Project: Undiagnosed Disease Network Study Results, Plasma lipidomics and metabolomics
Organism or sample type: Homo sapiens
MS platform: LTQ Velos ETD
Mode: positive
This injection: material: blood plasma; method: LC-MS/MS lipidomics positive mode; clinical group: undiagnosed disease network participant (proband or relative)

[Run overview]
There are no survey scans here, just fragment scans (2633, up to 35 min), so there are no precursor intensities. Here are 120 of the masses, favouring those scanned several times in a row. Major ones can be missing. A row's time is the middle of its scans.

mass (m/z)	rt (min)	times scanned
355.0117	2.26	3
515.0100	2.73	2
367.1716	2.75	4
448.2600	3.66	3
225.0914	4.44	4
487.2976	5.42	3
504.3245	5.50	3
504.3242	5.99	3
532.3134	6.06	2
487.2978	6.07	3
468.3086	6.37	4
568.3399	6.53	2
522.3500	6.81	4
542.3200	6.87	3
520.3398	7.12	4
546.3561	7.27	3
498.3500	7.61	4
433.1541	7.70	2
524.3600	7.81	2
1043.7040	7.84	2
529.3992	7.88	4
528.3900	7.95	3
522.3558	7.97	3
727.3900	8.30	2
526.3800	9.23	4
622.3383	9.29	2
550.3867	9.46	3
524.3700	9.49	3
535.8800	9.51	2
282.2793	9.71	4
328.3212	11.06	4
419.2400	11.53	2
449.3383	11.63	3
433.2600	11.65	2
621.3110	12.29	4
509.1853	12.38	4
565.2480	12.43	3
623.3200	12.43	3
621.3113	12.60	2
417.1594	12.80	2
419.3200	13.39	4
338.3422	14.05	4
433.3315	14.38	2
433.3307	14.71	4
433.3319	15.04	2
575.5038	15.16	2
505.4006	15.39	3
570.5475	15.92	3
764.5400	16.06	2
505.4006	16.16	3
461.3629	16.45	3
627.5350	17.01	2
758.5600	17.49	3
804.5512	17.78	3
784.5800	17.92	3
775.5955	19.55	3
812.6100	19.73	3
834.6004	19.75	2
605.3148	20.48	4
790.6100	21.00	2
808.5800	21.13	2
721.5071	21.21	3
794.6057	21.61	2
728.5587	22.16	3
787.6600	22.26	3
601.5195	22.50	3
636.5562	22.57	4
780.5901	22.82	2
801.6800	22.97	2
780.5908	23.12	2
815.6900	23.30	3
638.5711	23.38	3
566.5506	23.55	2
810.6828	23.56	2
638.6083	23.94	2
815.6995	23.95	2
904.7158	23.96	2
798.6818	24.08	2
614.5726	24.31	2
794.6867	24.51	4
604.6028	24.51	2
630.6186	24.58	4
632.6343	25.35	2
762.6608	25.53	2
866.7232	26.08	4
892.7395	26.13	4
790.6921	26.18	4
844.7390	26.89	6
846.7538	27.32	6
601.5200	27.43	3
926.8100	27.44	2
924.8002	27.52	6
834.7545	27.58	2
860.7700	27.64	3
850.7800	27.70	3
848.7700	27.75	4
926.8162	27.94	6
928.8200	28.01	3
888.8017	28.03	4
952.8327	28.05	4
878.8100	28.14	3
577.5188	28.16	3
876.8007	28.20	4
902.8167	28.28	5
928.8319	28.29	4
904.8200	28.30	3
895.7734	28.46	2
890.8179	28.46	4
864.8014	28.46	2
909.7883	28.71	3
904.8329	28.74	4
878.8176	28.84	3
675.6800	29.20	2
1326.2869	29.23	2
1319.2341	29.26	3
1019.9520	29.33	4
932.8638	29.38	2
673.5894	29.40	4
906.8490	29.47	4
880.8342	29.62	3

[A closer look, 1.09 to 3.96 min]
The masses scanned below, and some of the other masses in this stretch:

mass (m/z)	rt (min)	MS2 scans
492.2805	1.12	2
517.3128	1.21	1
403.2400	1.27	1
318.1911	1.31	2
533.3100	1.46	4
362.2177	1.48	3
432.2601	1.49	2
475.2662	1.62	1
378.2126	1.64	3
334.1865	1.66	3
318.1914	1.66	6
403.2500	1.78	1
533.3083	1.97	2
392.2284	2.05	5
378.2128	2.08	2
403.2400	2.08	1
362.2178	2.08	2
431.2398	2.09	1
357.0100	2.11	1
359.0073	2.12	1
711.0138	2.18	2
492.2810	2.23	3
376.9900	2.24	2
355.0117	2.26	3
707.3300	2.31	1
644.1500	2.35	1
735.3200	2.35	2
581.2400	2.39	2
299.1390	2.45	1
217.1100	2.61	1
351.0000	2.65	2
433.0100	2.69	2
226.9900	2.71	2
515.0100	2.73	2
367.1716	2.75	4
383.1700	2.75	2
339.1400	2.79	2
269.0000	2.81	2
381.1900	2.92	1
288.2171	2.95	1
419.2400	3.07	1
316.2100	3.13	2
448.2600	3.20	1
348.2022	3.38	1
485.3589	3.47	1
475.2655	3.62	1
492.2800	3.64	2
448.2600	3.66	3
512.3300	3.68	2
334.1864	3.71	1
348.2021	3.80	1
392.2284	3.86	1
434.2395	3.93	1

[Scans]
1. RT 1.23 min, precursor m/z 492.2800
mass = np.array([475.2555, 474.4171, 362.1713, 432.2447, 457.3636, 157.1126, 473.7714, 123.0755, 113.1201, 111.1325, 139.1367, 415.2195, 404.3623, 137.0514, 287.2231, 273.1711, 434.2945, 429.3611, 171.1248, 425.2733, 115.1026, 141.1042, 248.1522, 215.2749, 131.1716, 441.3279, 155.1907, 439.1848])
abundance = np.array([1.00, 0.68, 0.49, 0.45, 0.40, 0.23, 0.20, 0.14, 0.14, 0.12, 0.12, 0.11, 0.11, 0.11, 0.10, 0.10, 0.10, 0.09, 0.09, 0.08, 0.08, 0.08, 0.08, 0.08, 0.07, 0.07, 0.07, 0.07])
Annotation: Composition C23H42NO10+; not identified further. This scan alone may not settle the call.

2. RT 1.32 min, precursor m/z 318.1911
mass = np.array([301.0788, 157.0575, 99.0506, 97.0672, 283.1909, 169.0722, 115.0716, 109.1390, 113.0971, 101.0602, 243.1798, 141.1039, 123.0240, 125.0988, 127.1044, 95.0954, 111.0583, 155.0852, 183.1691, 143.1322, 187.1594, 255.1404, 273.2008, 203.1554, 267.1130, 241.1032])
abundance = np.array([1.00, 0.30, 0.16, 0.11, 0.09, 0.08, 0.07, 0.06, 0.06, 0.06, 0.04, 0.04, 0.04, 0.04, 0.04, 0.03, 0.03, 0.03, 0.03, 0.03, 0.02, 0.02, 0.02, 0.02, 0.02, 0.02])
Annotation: Composition C15H28NO6+; not identified further. This scan alone may not settle the call. Much of the strong signal is not assigned to this ion.

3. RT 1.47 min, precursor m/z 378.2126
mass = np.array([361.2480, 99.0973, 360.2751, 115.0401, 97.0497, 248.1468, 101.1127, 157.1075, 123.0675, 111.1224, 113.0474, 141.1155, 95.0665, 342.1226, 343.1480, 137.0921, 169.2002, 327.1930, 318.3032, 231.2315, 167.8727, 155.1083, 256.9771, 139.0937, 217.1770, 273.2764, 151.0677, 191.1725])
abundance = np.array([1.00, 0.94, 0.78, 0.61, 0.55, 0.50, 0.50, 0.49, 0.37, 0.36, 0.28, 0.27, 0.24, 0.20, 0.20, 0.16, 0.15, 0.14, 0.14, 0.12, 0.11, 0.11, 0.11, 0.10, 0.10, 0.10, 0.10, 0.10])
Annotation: Tentative composition C17H32NO8+. This scan alone may not settle the call. Much of the strong signal is not assigned to this ion.

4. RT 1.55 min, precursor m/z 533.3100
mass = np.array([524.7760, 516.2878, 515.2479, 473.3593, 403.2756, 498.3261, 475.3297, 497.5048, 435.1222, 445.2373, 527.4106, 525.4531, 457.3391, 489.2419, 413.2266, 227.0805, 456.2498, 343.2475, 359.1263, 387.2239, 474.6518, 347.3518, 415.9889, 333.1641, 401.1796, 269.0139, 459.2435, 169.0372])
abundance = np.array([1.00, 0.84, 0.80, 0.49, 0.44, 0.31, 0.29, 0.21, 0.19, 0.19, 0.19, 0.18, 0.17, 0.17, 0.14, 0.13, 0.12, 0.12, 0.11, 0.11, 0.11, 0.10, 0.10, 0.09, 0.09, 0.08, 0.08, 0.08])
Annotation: Tentative composition C30H45O8+. This scan alone may not settle the call.

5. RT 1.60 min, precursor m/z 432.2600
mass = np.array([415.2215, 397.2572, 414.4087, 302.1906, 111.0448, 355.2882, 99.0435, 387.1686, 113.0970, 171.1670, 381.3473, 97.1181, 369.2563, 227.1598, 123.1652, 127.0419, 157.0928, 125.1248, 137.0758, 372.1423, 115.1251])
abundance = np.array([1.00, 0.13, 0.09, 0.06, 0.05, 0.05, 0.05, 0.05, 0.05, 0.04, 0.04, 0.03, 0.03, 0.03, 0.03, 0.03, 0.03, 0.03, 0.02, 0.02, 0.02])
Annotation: Tentative composition C21H38NO8+. This scan alone may not settle the call.

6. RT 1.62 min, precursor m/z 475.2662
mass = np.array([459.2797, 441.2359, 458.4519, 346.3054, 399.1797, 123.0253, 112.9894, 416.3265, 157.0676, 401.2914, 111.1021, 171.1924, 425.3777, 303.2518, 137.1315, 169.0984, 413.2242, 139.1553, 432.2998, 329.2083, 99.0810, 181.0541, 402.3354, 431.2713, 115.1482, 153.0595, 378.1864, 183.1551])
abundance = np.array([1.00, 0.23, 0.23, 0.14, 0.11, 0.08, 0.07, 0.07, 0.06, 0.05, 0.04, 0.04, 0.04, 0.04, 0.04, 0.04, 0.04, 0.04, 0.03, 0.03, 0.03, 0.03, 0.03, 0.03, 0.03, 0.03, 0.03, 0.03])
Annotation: Tentative composition C25H40NaO7+. Much of the strong signal is not assigned to this ion.

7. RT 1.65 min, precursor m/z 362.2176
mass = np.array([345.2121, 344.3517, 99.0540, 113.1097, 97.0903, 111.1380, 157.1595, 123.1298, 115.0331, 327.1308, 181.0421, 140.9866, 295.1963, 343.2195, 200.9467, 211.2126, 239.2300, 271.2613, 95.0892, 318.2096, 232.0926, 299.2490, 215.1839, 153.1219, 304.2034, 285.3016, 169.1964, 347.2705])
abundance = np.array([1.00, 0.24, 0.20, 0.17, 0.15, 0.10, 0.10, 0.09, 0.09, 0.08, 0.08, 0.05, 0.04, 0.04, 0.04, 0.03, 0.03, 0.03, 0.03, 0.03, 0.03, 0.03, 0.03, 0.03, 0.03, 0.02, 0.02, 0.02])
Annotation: Composition C17H32NO7+; not identified further. This scan alone may not settle the call.

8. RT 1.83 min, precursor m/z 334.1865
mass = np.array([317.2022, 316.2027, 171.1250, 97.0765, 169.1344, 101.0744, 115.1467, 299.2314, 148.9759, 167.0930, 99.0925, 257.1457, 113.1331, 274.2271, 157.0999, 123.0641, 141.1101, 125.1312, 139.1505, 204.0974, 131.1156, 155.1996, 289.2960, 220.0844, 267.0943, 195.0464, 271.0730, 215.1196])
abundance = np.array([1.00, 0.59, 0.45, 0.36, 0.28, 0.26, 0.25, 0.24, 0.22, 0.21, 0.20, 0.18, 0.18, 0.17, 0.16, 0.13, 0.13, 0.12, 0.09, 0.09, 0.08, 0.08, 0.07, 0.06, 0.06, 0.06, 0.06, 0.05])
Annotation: Fragments with one fitting formula: 169.1344 C9H17N2O+, 167.0930 C7H11N4O+, 113.1331 C8H17+, 97.0765 C5H9N2+.

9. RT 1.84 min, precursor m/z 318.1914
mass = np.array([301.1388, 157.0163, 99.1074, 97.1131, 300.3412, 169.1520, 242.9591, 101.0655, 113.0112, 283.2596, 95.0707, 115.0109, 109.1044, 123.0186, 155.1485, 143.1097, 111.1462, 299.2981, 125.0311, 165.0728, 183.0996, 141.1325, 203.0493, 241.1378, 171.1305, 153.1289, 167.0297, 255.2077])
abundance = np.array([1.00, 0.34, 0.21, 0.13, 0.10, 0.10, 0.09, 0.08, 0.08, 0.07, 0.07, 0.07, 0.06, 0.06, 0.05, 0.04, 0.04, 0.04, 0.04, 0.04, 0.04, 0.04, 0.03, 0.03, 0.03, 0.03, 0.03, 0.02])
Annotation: Composition C15H28NO6+; not identified further. This scan alone may not settle the call. Much of the strong signal is not assigned to this ion.

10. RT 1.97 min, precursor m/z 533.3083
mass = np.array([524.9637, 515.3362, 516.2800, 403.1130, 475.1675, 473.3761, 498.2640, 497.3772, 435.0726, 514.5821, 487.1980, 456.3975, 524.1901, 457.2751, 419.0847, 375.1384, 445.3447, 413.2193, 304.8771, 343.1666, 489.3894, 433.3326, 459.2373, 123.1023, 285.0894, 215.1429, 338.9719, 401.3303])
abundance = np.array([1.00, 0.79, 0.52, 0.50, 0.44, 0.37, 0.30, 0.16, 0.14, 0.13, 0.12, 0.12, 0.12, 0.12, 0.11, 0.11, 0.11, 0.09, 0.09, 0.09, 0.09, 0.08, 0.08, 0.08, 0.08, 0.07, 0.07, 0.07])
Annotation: Tentative composition C28H46NaO8+. This scan alone may not settle the call.

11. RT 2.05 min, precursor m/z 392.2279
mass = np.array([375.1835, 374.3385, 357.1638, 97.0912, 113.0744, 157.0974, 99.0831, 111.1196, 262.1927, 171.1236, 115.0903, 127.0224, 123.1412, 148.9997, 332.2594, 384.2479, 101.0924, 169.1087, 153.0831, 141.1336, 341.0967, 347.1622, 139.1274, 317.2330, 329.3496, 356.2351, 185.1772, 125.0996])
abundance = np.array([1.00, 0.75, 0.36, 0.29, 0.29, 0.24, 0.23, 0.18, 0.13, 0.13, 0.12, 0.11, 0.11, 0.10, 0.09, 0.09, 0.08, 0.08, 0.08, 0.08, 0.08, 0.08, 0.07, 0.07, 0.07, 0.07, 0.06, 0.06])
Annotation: Fragments with one fitting formula: 171.1236 C7H15N4O+, 169.1087 C7H13N4O+, 157.0974 C7H13N2O2+.

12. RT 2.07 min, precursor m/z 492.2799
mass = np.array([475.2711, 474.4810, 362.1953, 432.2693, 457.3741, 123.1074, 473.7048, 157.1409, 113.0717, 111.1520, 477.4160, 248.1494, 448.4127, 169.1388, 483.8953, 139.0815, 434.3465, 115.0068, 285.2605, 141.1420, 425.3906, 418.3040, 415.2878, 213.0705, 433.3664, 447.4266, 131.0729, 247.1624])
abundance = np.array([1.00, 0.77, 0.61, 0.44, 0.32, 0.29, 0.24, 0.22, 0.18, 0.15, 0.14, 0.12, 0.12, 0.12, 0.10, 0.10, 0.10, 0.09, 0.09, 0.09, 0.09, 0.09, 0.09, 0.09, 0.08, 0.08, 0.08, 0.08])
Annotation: Composition C23H42NO10+; not identified further. This scan alone may not settle the call.

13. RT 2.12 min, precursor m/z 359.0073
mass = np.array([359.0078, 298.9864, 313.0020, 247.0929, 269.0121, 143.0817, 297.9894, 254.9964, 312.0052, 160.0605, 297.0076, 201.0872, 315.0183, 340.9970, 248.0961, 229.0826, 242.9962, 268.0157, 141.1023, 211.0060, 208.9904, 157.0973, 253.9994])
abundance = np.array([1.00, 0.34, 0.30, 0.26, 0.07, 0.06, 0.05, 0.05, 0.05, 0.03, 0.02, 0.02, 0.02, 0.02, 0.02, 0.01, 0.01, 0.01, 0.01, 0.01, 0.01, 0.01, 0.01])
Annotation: Losses from the precursor: CH2O2 to 313.0020, C2H4O2 to 298.9864. Fragments with one fitting formula: 143.0817 C6H11N2O2+.

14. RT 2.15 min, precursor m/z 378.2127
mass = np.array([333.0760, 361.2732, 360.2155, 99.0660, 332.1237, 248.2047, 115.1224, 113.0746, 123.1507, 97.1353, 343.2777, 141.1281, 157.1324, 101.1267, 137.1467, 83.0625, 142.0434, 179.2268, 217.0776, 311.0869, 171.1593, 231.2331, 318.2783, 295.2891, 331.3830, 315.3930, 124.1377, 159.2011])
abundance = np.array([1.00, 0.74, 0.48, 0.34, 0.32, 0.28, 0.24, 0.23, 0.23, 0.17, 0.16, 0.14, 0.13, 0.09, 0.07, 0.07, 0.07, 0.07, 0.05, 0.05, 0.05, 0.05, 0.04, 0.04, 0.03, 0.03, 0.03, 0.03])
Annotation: Fragments with one fitting formula: 141.1281 C9H17O+, 115.1224 C6H15N2+, 99.0660 C3H7N4+.

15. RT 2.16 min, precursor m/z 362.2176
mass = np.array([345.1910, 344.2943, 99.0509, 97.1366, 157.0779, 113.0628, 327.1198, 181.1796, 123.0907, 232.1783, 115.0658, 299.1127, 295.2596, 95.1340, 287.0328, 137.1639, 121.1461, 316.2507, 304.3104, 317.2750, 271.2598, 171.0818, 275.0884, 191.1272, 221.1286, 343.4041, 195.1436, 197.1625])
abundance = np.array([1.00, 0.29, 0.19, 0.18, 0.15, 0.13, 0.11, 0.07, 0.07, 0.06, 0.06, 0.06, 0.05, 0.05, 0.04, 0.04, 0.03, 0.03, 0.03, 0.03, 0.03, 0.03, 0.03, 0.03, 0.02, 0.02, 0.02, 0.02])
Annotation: Composition C17H32NO7+; not identified further. This scan alone may not settle the call.

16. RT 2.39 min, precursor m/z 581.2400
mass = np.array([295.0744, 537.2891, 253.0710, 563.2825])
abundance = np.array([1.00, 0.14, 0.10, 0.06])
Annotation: Tentative composition C33H33N4O6+. Estimated probability 0.73. Class: Tetrapyrroles and derivatives. This scan alone may not settle the call.
Peak assignments:
  253.0710 = C12H13O6+

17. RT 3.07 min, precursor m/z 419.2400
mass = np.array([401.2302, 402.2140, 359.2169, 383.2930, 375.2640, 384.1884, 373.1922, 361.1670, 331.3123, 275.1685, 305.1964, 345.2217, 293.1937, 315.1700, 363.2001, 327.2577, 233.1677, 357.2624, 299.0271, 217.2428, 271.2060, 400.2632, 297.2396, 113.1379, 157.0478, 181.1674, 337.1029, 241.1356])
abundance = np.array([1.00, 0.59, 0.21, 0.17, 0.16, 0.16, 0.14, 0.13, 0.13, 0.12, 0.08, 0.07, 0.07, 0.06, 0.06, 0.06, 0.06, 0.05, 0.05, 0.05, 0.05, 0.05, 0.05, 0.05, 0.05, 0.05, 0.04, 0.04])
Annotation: Losses from the precursor: NH3 to 402.2140, H2O to 401.2302. Ranked ion formulas (unconfirmed): C19H35N2O8+, score 0.47; C20H39N2O3S2+, score 0.16.

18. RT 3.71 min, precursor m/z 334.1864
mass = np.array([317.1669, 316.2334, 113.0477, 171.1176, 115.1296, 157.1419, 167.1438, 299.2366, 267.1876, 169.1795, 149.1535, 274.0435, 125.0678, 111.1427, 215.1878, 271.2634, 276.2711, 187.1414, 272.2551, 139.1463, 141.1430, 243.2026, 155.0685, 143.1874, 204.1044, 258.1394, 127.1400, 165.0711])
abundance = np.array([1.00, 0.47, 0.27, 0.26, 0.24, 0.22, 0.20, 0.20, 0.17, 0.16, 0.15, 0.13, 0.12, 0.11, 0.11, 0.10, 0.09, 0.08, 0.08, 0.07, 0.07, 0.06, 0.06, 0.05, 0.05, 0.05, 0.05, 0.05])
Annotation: Composition C15H28NO7+; not identified further. This scan alone may not settle the call.

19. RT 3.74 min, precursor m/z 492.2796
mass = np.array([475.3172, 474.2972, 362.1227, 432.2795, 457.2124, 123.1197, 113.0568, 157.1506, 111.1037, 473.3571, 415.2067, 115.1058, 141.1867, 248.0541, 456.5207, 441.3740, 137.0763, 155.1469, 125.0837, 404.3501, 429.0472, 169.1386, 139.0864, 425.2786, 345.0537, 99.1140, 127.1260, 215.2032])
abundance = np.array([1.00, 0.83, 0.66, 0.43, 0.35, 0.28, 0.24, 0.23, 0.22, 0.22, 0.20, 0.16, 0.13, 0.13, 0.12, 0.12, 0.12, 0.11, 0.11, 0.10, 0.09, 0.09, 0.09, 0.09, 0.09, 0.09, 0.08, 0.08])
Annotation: Composition C23H42NO10+; not identified further. This scan alone may not settle the call.

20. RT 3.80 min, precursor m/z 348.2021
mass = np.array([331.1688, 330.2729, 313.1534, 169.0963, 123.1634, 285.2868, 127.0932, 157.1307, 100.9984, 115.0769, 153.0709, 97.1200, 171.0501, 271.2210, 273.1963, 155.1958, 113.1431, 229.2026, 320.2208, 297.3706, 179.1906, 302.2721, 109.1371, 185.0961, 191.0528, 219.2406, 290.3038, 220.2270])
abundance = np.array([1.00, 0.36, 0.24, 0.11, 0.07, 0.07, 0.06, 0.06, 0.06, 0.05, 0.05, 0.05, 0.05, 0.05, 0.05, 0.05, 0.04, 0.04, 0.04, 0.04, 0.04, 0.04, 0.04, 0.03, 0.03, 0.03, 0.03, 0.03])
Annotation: Tentative composition C16H30NO7+. This scan alone may not settle the call.

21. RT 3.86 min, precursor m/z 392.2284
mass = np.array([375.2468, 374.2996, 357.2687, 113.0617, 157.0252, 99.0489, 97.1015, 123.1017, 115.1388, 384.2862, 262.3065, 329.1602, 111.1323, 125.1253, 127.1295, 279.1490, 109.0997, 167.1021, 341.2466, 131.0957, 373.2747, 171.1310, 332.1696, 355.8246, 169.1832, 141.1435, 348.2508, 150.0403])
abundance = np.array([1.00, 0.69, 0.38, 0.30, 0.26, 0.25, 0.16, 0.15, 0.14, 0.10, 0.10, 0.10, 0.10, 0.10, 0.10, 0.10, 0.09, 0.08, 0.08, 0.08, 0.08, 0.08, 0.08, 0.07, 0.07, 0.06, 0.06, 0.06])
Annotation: Tentative composition C18H34NO8+. This scan alone may not settle the call. Much of the strong signal is not assigned to this ion.

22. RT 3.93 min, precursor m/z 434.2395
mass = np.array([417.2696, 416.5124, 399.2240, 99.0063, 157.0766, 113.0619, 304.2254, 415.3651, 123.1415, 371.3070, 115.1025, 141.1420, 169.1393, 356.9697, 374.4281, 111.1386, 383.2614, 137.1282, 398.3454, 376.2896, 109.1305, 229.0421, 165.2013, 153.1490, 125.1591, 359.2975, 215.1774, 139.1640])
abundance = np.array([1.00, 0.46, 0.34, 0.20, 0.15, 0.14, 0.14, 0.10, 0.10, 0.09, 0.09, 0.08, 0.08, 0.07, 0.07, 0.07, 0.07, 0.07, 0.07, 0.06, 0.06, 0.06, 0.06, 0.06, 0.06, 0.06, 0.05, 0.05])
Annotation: Tentative composition C20H36NO9+. This scan alone may not settle the call.

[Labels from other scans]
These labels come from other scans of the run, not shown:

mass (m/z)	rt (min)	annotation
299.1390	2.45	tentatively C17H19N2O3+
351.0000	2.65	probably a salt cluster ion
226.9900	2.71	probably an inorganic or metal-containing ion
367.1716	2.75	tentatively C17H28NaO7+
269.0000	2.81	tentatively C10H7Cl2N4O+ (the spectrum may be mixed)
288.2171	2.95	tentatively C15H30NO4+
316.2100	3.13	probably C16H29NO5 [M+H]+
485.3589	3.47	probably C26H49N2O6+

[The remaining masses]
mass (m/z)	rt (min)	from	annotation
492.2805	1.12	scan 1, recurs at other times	probably C23H42NO10+ (perhaps background, or a peak's tail)
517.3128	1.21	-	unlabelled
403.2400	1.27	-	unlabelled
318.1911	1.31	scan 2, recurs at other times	probably C15H28NO6+ (the spectrum may be mixed) (perhaps background, or a peak's tail)
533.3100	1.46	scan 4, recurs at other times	tentatively C30H45O8+ (perhaps background, or a peak's tail)
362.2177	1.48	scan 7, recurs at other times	probably C17H32NO7+ (perhaps background, or a peak's tail)
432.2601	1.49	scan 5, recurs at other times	tentatively C21H38NO8+ (perhaps background, or a peak's tail)
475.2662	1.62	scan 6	tentatively C25H40NaO7+ (the spectrum may be mixed)
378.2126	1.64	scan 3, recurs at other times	tentatively C17H32NO8+ (the spectrum may be mixed) (perhaps background, or a peak's tail)
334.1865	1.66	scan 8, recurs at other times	unlabelled (perhaps background, or a peak's tail)
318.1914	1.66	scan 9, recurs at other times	probably C15H28NO6+ (the spectrum may be mixed) (perhaps background, or a peak's tail)
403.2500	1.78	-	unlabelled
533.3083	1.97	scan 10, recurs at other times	tentatively C28H46NaO8+ (perhaps background, or a peak's tail)
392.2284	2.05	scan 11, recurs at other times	unlabelled (perhaps background, or a peak's tail)
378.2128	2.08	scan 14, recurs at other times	unlabelled (perhaps background, or a peak's tail)
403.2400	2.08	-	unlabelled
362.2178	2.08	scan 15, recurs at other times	probably C17H32NO7+ (perhaps background, or a peak's tail)
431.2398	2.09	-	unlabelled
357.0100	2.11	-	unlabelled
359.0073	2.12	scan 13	unlabelled
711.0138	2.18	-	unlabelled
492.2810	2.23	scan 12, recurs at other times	probably C23H42NO10+ (perhaps background, or a peak's tail)
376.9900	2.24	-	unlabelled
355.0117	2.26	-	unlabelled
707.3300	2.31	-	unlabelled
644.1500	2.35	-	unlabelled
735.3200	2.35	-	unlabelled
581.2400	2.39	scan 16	tentatively C33H33N4O6+
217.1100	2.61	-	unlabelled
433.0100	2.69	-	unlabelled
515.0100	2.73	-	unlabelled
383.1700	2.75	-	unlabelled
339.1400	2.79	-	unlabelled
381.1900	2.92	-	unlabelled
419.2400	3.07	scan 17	unlabelled
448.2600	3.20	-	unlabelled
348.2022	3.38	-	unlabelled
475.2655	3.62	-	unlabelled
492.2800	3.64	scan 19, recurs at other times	probably C23H42NO10+ (perhaps background, or a peak's tail)
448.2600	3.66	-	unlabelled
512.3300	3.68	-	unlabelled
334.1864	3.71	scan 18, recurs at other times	probably C15H28NO7+ (perhaps background, or a peak's tail)
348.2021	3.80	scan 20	tentatively C16H30NO7+
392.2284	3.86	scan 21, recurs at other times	tentatively C18H34NO8+ (the spectrum may be mixed) (perhaps background, or a peak's tail)
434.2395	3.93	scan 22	tentatively C20H36NO9+